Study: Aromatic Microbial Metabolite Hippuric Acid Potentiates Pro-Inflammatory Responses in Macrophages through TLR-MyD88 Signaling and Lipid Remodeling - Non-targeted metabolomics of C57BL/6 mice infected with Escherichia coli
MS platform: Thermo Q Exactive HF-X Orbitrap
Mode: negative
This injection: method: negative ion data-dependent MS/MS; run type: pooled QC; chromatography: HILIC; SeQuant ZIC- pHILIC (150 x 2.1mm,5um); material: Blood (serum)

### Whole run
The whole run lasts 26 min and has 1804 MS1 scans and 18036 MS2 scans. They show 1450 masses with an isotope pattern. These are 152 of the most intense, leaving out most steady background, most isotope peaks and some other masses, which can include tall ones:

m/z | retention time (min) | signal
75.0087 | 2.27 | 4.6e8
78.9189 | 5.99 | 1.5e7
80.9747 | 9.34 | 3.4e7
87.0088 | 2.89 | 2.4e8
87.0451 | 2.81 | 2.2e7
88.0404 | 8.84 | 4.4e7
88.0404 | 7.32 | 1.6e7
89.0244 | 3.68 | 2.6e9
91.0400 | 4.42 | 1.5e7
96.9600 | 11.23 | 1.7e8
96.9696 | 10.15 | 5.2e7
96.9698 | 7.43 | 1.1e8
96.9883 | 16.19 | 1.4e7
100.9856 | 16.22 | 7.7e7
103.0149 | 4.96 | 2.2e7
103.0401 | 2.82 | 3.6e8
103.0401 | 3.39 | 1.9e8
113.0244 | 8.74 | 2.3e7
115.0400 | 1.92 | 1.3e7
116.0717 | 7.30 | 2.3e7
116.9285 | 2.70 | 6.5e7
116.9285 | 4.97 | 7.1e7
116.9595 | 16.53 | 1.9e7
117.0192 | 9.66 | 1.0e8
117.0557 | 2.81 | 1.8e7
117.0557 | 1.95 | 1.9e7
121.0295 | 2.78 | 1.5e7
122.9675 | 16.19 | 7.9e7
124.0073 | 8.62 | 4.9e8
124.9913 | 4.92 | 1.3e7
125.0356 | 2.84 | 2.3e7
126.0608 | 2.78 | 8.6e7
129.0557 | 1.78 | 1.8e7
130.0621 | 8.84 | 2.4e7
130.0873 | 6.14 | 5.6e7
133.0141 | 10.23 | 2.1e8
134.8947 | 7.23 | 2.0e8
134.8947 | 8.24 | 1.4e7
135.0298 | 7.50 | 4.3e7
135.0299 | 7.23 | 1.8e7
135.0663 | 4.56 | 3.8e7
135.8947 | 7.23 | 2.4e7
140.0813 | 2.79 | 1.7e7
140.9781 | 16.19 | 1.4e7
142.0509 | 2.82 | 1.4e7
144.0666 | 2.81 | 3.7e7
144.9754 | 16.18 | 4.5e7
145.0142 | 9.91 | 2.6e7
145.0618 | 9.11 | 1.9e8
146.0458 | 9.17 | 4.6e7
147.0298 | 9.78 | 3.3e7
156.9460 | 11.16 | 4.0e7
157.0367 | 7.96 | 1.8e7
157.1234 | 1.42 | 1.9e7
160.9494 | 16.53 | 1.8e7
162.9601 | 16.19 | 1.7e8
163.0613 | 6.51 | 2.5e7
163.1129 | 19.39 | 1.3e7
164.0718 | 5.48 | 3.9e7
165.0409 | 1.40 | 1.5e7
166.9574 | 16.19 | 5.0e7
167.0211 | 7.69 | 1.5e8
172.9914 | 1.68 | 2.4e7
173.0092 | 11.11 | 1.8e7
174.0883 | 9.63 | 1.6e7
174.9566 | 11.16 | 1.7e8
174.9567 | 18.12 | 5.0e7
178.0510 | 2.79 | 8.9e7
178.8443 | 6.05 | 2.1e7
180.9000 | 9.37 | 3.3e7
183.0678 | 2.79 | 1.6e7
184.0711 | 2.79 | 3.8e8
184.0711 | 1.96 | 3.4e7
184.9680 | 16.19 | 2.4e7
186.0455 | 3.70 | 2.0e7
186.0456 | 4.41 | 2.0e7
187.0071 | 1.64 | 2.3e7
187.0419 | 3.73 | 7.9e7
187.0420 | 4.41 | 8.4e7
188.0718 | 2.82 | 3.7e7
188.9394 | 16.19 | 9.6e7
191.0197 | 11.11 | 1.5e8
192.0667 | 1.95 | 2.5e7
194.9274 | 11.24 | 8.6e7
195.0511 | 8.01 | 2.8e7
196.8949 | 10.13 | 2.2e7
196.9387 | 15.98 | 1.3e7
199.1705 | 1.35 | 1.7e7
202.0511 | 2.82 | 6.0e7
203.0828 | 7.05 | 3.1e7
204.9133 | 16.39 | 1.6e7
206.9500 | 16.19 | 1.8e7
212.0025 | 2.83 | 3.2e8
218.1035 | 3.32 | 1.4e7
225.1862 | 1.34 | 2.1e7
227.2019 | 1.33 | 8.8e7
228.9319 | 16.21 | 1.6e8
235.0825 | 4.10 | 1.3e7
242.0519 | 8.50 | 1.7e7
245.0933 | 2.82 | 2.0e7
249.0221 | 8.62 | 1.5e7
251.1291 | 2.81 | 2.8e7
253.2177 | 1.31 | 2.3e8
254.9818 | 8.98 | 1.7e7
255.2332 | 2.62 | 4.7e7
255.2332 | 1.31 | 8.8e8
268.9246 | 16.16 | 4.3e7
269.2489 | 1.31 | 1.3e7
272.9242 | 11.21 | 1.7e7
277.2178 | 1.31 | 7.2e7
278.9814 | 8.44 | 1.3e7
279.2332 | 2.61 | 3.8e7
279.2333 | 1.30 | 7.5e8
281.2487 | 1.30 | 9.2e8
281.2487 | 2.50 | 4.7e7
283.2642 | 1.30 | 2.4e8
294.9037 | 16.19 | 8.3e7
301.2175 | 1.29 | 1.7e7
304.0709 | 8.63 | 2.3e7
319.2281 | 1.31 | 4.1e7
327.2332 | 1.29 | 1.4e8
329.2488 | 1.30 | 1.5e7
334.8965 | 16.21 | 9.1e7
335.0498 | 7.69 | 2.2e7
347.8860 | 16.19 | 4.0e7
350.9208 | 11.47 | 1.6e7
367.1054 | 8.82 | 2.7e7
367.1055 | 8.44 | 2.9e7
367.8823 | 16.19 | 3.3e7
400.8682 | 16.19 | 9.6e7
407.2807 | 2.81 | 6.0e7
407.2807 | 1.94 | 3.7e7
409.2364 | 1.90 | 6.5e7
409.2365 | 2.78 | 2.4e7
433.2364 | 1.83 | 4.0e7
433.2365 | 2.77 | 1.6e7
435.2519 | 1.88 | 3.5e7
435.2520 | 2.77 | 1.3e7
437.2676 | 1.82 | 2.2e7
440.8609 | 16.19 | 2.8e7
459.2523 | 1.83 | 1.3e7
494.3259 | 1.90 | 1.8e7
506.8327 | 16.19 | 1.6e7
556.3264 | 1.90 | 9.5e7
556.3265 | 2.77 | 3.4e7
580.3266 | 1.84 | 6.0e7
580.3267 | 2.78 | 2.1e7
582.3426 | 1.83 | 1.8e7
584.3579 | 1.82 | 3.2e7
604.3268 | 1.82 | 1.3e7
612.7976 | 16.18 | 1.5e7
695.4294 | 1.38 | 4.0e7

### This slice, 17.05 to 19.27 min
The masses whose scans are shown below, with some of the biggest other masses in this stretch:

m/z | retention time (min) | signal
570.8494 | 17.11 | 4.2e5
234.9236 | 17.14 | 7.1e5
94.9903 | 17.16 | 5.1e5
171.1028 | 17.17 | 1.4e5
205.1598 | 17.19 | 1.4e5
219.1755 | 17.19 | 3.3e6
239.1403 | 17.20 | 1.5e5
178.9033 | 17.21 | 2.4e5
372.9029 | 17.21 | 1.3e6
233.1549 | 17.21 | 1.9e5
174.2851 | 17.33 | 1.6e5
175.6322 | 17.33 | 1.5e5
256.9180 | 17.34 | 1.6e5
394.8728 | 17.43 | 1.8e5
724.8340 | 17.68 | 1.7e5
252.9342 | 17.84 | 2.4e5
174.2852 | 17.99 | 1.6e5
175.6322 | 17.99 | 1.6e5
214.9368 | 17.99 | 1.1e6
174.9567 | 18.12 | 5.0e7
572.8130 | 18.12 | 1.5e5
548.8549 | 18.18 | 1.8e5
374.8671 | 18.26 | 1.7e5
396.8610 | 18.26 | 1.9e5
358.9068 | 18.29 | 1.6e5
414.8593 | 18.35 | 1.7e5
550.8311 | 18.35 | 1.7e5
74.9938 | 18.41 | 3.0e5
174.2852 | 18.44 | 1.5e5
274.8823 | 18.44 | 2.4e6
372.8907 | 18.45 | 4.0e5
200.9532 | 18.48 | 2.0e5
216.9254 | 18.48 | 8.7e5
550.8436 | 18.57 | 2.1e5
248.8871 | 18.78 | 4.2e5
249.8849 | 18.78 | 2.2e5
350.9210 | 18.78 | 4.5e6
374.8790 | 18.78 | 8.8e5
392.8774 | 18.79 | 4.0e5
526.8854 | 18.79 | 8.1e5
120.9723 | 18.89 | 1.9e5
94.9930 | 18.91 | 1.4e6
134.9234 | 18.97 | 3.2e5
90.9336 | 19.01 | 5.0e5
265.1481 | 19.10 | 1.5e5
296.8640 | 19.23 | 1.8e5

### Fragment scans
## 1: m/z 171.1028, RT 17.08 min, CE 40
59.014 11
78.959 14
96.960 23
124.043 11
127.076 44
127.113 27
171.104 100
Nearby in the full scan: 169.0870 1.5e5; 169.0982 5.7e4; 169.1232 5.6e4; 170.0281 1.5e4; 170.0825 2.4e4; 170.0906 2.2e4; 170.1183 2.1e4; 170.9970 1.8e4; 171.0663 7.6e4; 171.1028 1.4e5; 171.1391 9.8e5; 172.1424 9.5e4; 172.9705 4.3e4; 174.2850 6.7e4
Ion formula C9H15O3-; adduct and structure open. Estimated probability 0.99.
Assigned peaks: 59.014 C2H3O2- (loss of C7H12O); 127.076 C7H11O2- (loss of C2H4O); 127.113 C8H15O- (loss of CO2); 171.104 C9H15O3- (precursor)

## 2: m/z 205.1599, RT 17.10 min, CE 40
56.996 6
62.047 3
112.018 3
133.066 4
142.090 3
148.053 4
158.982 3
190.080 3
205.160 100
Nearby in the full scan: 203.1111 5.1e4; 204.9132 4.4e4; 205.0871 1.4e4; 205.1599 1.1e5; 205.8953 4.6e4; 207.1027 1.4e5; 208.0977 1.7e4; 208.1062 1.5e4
Ion formula probably C14H21O-. A better scan would help confirm this.

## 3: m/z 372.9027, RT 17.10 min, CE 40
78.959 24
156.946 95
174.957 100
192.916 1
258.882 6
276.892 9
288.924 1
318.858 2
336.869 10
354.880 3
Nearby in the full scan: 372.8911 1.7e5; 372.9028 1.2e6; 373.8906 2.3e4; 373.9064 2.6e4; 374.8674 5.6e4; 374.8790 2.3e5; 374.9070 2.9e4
Likely inorganic or metal-containing ion. Estimated probability 0.80.

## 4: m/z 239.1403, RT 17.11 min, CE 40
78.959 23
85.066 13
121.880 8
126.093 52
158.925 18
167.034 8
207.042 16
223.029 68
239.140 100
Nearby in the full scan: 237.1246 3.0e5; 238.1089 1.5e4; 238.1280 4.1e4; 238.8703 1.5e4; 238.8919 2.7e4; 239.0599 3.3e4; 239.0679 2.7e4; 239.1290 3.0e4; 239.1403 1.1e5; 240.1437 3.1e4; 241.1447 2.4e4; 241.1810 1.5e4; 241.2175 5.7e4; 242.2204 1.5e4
Ion formula probably C12H19N2O3-. The spectrum may be mixed.

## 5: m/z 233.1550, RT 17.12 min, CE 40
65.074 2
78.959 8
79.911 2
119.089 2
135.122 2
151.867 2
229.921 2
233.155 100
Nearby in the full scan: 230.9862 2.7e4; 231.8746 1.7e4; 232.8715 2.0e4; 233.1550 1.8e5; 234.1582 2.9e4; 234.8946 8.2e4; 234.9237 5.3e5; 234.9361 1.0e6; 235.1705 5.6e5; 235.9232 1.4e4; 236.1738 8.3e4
Ion formula probably C15H21O2-. A better scan would help confirm this.

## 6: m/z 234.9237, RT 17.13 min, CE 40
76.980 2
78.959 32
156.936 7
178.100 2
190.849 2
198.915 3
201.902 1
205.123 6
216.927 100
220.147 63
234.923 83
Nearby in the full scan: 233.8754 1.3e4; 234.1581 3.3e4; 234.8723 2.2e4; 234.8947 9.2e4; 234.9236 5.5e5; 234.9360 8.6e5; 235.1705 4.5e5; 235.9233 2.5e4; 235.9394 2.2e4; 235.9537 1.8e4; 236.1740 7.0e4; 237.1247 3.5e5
Likely inorganic or metal-containing ion. Estimated probability 0.80. The spectrum may be mixed.

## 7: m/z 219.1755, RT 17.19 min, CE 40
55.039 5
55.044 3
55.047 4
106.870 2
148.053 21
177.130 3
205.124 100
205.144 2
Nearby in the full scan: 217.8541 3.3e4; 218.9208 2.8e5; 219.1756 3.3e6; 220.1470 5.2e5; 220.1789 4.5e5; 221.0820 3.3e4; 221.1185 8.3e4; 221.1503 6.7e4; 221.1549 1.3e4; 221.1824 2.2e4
Ion formula probably C15H23O-. Some main peaks are unassigned, so the spectrum may be mixed.

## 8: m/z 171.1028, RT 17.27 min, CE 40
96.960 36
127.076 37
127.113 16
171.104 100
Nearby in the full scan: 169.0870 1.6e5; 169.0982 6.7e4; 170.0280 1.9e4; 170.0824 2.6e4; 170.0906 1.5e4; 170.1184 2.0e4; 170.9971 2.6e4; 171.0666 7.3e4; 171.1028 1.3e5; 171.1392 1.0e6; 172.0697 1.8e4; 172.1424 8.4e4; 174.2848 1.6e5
Ion formula probably C9H15O3-. Estimated probability 0.90. The spectrum may be mixed.
Assigned peaks: 127.076 C7H11O2- (loss of C2H4O); 127.113 C8H15O- (loss of CO2); 171.104 C9H15O3- (precursor)

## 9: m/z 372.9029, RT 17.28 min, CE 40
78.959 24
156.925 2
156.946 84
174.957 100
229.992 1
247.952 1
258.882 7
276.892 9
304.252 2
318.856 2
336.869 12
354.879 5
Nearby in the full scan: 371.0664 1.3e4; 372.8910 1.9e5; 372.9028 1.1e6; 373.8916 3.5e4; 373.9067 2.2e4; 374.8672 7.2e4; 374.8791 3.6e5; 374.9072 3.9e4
Likely inorganic or metal-containing ion. Estimated probability 0.80.

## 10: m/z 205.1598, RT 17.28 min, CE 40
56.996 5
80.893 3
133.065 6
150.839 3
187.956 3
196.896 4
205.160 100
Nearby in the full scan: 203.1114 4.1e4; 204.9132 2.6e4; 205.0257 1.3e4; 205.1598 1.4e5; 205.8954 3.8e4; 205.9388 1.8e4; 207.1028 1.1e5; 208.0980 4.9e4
Ion formula probably C14H21O-.

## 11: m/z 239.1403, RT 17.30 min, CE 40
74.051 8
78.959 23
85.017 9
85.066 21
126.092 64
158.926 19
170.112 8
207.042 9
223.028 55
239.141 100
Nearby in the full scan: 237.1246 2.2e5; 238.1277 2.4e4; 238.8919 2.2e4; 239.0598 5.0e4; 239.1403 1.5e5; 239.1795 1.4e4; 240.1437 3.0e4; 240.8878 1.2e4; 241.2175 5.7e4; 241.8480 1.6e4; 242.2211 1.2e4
Ion formula probably C12H19N2O3-.

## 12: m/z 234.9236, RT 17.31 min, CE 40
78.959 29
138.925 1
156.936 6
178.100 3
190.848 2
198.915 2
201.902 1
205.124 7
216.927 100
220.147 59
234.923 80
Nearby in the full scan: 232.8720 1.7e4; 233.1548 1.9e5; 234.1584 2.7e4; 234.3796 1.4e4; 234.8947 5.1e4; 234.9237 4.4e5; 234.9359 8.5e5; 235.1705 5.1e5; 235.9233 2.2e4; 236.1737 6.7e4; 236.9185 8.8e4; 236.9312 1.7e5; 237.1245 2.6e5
Likely inorganic or metal-containing ion. Estimated probability 0.80. The spectrum may be mixed.

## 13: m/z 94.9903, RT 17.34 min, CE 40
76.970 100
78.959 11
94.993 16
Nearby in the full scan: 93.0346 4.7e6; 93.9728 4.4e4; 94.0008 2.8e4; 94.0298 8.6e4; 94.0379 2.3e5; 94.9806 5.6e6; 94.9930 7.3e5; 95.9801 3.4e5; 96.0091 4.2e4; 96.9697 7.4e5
Ion formula probably CH4O3P-. Some main peaks are unassigned, so the spectrum may be mixed. The spectrum may be mixed.

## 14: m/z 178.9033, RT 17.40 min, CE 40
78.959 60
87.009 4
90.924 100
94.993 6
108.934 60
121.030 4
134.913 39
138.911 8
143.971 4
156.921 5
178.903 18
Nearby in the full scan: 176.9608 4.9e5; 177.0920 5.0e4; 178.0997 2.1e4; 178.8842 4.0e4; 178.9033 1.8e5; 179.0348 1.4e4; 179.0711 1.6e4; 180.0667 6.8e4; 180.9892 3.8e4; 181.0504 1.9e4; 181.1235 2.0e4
Likely inorganic or metal-containing ion. Estimated probability 0.80.

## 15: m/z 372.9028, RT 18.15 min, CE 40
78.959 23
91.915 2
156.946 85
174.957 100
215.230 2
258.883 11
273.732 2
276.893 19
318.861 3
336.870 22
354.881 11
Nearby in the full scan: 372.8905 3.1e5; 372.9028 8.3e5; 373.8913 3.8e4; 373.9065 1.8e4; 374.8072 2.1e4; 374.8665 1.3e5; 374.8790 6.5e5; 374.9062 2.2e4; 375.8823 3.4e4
Likely inorganic or metal-containing ion. Estimated probability 0.80.

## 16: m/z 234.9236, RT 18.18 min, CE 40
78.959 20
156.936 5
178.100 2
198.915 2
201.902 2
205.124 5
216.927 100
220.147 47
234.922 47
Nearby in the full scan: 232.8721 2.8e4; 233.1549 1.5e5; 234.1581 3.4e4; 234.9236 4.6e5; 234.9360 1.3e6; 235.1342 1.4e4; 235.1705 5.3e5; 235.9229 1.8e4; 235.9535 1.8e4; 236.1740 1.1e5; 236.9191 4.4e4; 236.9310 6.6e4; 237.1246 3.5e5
Likely inorganic or metal-containing ion. Estimated probability 0.80. The spectrum may be mixed.

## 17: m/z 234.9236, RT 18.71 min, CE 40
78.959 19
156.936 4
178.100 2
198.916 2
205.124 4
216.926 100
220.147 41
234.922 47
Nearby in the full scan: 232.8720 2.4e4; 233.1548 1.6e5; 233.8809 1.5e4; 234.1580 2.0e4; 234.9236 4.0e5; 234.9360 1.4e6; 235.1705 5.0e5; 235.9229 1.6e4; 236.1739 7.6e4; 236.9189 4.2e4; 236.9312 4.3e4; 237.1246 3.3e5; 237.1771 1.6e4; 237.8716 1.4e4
Likely inorganic or metal-containing ion. Estimated probability 0.80. The spectrum may be mixed.

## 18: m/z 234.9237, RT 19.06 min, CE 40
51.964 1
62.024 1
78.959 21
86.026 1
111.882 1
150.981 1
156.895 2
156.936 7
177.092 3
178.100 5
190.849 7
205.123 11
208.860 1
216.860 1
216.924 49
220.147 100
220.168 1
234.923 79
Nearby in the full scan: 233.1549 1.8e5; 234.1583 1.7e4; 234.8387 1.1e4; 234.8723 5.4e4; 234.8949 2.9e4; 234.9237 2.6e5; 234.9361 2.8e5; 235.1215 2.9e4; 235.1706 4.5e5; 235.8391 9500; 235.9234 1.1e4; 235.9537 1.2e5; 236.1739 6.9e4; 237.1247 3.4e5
Likely inorganic or metal-containing ion. Estimated probability 0.80. The spectrum may be mixed.

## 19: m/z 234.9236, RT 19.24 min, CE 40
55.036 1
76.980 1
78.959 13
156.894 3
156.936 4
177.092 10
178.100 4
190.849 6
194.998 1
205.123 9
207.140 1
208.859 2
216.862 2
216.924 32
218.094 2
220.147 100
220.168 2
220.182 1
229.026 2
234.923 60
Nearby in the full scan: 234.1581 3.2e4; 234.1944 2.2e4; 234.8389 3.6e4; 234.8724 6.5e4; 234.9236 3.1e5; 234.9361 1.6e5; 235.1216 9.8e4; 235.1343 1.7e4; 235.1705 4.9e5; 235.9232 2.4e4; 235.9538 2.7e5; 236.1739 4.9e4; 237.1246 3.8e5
Likely inorganic or metal-containing ion. Estimated probability 0.80. The spectrum may be mixed.

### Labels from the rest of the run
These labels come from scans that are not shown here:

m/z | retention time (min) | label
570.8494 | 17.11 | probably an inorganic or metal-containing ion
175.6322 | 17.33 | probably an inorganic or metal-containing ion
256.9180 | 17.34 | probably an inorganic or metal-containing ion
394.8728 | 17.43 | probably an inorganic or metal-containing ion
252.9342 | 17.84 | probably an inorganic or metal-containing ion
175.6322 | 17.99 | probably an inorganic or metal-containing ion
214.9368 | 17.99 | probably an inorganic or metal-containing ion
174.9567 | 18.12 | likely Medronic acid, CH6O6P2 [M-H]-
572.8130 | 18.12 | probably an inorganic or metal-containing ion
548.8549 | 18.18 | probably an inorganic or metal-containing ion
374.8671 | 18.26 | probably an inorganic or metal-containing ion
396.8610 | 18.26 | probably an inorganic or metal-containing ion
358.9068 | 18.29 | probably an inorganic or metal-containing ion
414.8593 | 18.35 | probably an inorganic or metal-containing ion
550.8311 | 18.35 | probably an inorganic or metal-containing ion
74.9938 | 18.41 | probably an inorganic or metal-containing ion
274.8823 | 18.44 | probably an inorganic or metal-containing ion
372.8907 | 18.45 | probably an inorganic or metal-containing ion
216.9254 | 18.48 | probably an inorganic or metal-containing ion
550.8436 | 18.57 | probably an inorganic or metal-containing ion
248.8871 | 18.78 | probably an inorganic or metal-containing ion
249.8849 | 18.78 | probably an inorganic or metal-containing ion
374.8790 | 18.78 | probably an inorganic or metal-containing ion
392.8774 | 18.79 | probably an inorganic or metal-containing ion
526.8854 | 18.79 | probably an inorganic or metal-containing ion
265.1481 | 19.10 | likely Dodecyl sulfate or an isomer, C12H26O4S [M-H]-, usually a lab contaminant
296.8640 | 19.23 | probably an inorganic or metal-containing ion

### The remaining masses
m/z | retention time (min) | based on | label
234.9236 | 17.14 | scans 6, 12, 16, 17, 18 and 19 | probably an inorganic or metal-containing ion
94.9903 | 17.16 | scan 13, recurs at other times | tentatively CH4O3P- (the spectrum may be mixed) (perhaps background, or a peak's tail)
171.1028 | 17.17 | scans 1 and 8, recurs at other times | C9H15O3- (perhaps background, or a peak's tail)
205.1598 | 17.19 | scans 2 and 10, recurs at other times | tentatively C14H21O- (perhaps background, or a peak's tail)
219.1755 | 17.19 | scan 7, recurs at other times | tentatively C15H23O- (the spectrum may be mixed) (perhaps background, or a peak's tail)
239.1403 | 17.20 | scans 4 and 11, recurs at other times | tentatively C12H19N2O3- (the spectrum may be mixed) (perhaps background, or a peak's tail)
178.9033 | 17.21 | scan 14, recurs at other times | probably an inorganic or metal-containing ion (perhaps background, or a peak's tail)
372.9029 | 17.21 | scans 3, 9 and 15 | probably an inorganic or metal-containing ion
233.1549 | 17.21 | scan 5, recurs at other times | tentatively C15H21O2- (perhaps background, or a peak's tail)
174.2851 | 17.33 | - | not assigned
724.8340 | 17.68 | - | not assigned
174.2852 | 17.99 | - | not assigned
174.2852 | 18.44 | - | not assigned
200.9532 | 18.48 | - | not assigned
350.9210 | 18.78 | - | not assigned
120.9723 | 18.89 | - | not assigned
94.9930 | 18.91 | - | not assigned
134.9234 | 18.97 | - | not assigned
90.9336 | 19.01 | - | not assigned